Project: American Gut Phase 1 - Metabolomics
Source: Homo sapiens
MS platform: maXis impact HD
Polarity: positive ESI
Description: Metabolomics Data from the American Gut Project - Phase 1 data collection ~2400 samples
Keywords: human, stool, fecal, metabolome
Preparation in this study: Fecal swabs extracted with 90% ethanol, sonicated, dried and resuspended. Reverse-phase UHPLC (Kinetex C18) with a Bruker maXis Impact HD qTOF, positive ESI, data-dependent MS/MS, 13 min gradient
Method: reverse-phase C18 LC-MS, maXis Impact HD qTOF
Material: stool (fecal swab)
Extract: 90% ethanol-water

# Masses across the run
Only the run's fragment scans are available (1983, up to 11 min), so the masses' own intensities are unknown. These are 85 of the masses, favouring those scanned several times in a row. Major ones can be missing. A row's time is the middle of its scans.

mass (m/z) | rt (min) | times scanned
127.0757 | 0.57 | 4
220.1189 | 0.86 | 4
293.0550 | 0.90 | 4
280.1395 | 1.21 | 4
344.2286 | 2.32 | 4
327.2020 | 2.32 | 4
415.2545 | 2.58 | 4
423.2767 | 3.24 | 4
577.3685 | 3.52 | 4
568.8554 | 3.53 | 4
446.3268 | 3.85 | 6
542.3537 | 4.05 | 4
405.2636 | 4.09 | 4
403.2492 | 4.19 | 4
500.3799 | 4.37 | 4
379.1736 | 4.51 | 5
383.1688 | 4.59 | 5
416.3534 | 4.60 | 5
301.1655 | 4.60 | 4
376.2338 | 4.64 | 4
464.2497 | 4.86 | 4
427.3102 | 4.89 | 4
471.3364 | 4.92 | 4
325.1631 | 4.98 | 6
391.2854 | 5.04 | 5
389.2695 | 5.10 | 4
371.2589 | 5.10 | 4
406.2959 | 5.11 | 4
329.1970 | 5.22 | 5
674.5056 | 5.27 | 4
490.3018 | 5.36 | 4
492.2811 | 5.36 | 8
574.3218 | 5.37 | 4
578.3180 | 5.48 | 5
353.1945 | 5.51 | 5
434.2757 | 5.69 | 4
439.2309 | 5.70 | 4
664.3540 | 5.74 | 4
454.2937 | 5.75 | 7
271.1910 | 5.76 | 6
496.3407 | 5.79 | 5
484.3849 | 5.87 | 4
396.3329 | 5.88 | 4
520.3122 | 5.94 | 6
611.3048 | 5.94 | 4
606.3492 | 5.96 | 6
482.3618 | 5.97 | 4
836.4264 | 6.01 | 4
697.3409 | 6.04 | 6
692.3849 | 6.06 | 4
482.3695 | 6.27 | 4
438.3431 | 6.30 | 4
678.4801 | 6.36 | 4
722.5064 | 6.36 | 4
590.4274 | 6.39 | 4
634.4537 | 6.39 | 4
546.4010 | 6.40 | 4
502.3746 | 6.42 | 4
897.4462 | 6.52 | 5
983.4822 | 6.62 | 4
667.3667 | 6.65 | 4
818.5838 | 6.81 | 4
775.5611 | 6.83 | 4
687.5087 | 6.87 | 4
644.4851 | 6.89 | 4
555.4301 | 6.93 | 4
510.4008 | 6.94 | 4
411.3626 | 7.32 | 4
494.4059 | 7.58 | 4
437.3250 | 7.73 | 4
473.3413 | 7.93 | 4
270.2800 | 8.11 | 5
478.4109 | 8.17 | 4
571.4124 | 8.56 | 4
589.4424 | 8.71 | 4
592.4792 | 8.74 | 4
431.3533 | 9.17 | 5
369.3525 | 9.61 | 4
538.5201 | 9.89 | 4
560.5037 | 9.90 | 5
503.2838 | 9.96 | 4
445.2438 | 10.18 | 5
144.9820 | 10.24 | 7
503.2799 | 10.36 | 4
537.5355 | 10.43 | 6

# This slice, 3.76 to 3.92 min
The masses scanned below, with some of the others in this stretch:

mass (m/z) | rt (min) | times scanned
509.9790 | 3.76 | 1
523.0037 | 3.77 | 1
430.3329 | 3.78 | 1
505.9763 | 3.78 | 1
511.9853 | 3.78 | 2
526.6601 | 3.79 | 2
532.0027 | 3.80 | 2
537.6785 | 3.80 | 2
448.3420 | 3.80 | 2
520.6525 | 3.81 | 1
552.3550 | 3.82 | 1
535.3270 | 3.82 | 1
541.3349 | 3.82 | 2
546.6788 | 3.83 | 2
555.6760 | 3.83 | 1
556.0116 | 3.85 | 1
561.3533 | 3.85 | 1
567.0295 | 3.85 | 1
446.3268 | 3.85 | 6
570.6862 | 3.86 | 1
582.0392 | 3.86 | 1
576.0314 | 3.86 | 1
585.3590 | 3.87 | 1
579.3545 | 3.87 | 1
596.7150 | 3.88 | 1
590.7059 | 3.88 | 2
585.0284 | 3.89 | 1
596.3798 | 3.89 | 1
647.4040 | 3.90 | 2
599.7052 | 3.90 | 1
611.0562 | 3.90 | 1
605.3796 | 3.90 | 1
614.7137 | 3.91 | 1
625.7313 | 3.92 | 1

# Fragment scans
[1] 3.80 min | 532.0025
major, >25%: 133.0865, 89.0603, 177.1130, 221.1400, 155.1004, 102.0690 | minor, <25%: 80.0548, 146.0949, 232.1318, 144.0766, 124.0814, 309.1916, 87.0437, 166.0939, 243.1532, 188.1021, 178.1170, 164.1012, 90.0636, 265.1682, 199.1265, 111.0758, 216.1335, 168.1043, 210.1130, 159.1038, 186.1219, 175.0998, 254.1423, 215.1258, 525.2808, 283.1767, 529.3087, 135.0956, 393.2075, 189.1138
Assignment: Fragments with one fitting formula: 89.0603 C4H9O2+, 87.0437 C4H7O2+.

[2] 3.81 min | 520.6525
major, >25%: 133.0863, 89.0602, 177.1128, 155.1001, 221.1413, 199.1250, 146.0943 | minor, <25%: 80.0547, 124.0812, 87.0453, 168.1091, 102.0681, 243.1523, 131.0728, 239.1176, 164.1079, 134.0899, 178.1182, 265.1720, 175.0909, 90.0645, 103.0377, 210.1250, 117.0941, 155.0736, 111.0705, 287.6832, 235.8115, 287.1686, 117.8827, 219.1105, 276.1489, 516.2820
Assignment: Fragments with one fitting formula: 89.0602 C4H9O2+.

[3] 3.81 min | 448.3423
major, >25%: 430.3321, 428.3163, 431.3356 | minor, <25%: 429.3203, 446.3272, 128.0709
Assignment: Composition C27H46NO4+; not identified further. Estimated probability 1.00.
Annotated peaks:
- m/z 128.0709 C6H10NO2+
- m/z 430.3321 C27H44NO3+ (loss of H2O)

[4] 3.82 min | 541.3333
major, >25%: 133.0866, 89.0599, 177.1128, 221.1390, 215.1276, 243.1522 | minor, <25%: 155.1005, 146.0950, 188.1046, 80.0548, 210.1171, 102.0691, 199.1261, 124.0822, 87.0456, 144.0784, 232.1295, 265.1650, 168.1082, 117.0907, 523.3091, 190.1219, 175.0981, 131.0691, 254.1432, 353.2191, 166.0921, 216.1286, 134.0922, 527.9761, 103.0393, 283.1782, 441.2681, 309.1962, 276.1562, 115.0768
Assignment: Fragments with one fitting formula: 103.0393 C4H7O3+, 89.0599 C4H9O2+.

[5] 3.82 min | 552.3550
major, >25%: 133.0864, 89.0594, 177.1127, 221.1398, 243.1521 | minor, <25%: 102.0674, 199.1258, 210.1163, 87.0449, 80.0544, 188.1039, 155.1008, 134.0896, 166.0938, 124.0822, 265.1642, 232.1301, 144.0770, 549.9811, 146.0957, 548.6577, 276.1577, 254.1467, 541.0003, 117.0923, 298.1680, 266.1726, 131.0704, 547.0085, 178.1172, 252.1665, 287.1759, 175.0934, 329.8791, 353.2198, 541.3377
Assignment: Tentative composition C30H50NO8+. This scan alone may not settle the call. Estimated probability 0.79.
Annotated peaks:
- m/z 131.0704 C6H11O3+
- m/z 146.0957 C10H12N+
- m/z 265.1642 C12H25O6+
- m/z 276.1577 C16H22NO3+

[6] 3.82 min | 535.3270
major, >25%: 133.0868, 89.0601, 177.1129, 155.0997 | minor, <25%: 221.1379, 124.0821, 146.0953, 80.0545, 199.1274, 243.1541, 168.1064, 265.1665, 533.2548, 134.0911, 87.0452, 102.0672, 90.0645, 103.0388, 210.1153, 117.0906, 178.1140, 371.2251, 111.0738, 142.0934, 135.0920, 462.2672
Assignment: Tentative composition C30H47O8+. This scan alone may not settle the call.

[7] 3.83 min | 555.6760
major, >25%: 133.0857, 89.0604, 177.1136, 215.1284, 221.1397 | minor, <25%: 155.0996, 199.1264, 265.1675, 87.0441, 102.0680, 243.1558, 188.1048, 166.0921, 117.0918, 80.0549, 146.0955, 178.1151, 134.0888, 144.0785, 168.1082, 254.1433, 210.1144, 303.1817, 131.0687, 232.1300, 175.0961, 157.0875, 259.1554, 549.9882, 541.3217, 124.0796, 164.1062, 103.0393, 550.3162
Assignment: Fragments with one fitting formula: 146.0955 C10H12N+, 89.0604 C4H9O2+, 87.0441 C4H7O2+.

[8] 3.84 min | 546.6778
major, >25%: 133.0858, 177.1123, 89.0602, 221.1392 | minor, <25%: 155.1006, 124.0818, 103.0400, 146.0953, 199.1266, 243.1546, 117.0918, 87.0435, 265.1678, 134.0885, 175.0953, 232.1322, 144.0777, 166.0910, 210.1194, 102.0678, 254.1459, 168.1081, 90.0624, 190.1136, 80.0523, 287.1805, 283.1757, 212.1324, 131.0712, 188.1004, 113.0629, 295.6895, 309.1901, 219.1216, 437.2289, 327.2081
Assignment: Fragments with one fitting formula: 146.0953 C10H12N+, 117.0918 C6H13O2+, 89.0602 C4H9O2+, 87.0435 C4H7O2+.

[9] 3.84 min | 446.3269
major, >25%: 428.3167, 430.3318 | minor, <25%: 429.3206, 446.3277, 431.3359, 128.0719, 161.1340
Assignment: Composition C27H44NO4+; not identified further. Estimated probability 0.99. Likely class: Steroids and steroid derivatives.
Annotated peaks:
- m/z 428.3167 C27H42NO3+ (loss of H2O)
- m/z 446.3277 precursor

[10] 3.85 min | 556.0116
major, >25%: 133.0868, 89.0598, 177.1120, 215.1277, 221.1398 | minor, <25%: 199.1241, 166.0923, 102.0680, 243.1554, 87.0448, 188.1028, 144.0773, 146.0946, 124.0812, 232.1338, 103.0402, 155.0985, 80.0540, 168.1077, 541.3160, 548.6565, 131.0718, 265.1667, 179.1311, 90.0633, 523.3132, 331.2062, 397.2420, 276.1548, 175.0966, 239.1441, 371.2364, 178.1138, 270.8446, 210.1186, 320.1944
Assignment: Fragments with one fitting formula: 89.0598 C4H9O2+, 87.0448 C4H7O2+.

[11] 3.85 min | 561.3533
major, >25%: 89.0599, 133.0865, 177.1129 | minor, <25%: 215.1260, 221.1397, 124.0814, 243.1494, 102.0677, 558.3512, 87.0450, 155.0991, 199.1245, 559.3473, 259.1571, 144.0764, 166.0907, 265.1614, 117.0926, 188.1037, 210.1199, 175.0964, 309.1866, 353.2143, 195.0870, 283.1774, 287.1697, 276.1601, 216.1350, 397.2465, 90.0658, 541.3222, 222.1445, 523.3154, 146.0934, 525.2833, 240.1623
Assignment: Fragments with one fitting formula: 89.0599 C4H9O2+.

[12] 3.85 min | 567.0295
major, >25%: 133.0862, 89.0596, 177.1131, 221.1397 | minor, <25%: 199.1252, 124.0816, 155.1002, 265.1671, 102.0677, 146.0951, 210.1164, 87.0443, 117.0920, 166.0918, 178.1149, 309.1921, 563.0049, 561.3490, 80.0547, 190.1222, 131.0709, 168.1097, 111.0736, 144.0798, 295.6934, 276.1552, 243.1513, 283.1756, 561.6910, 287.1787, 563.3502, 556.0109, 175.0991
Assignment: Fragments with one fitting formula: 144.0798 C10H10N+, 131.0709 C6H11O3+, 89.0596 C4H9O2+, 87.0443 C4H7O2+.

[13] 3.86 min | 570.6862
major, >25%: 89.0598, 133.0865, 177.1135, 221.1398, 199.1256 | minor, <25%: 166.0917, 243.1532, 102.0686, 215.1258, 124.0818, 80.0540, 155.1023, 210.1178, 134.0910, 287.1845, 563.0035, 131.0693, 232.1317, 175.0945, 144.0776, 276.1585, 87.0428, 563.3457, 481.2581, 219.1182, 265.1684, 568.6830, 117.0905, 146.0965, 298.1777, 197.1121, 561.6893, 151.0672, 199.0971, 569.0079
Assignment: Fragments with one fitting formula: 146.0965 C10H12N+, 89.0598 C4H9O2+.

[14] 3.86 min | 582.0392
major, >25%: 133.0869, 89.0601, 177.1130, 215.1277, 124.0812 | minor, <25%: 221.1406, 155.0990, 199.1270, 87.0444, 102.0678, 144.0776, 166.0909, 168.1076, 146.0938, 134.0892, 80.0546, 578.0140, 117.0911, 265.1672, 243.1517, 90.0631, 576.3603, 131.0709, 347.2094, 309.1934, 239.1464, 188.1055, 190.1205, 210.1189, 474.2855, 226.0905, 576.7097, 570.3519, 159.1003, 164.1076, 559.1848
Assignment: Fragments with one fitting formula: 131.0709 C6H11O3+, 117.0911 C6H13O2+, 89.0601 C4H9O2+, 87.0444 C4H7O2+.

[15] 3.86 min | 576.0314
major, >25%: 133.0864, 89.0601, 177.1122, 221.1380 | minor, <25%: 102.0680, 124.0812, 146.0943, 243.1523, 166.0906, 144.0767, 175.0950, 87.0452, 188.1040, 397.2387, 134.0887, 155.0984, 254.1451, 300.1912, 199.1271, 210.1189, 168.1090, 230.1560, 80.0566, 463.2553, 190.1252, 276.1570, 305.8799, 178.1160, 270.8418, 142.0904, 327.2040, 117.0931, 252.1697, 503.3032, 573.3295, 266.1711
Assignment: Fragments with one fitting formula: 89.0601 C4H9O2+.

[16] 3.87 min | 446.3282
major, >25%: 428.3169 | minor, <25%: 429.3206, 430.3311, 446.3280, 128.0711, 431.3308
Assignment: Composition C27H44NO4+; not identified further. Estimated probability 0.99.
Annotated peaks:
- m/z 128.0711 C6H10NO2+
- m/z 428.3169 C27H42NO3+ (loss of H2O)
- m/z 446.3280 precursor

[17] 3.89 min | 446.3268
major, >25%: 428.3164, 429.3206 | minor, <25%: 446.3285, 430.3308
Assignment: Composition C27H44NO4+; not identified further. Estimated probability 1.00.
Annotated peaks:
- m/z 428.3164 C27H42NO3+ (loss of H2O)
- m/z 446.3285 precursor

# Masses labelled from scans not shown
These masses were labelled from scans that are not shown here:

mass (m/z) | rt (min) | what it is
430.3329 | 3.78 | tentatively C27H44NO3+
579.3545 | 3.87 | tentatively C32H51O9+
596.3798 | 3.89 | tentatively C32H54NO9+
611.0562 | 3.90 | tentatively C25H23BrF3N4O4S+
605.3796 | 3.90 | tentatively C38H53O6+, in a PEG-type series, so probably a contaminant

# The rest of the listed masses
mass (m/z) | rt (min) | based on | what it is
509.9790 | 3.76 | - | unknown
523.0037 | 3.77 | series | probably an ethoxylated polymer, one of a series with steps of C2H4O
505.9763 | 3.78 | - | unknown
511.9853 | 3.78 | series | probably an ethoxylated polymer, one of a series with steps of C2H4O
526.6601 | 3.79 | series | probably an ethoxylated polymer, one of a series with steps of C2H4O
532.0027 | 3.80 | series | probably an ethoxylated polymer, one of a series with steps of C2H4O
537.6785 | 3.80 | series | probably an ethoxylated polymer, one of a series with steps of C2H4O
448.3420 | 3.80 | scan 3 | C27H46NO4+
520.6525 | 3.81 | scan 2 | unknown
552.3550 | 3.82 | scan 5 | tentatively C30H50NO8+, in a PEG-type series, so probably a contaminant
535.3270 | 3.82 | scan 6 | tentatively C30H47O8+
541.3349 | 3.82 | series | probably an ethoxylated polymer, one of a series with steps of C2H4O
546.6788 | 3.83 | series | probably an ethoxylated polymer, one of a series with steps of C2H4O
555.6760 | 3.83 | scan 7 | unknown
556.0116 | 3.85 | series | probably an ethoxylated polymer, one of a series with steps of C2H4O
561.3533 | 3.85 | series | probably an ethoxylated polymer, one of a series with steps of C2H4O
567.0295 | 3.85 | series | probably an ethoxylated polymer, one of a series with steps of C2H4O
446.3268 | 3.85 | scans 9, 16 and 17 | C27H44NO4+
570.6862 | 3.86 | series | probably an ethoxylated polymer, one of a series with steps of C2H4O
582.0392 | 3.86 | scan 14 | unknown
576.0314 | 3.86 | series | probably an ethoxylated polymer, one of a series with steps of C2H4O
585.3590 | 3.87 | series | probably an ethoxylated polymer, one of a series with steps of C2H4O
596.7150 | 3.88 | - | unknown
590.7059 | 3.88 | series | probably an ethoxylated polymer, one of a series with steps of C2H4O
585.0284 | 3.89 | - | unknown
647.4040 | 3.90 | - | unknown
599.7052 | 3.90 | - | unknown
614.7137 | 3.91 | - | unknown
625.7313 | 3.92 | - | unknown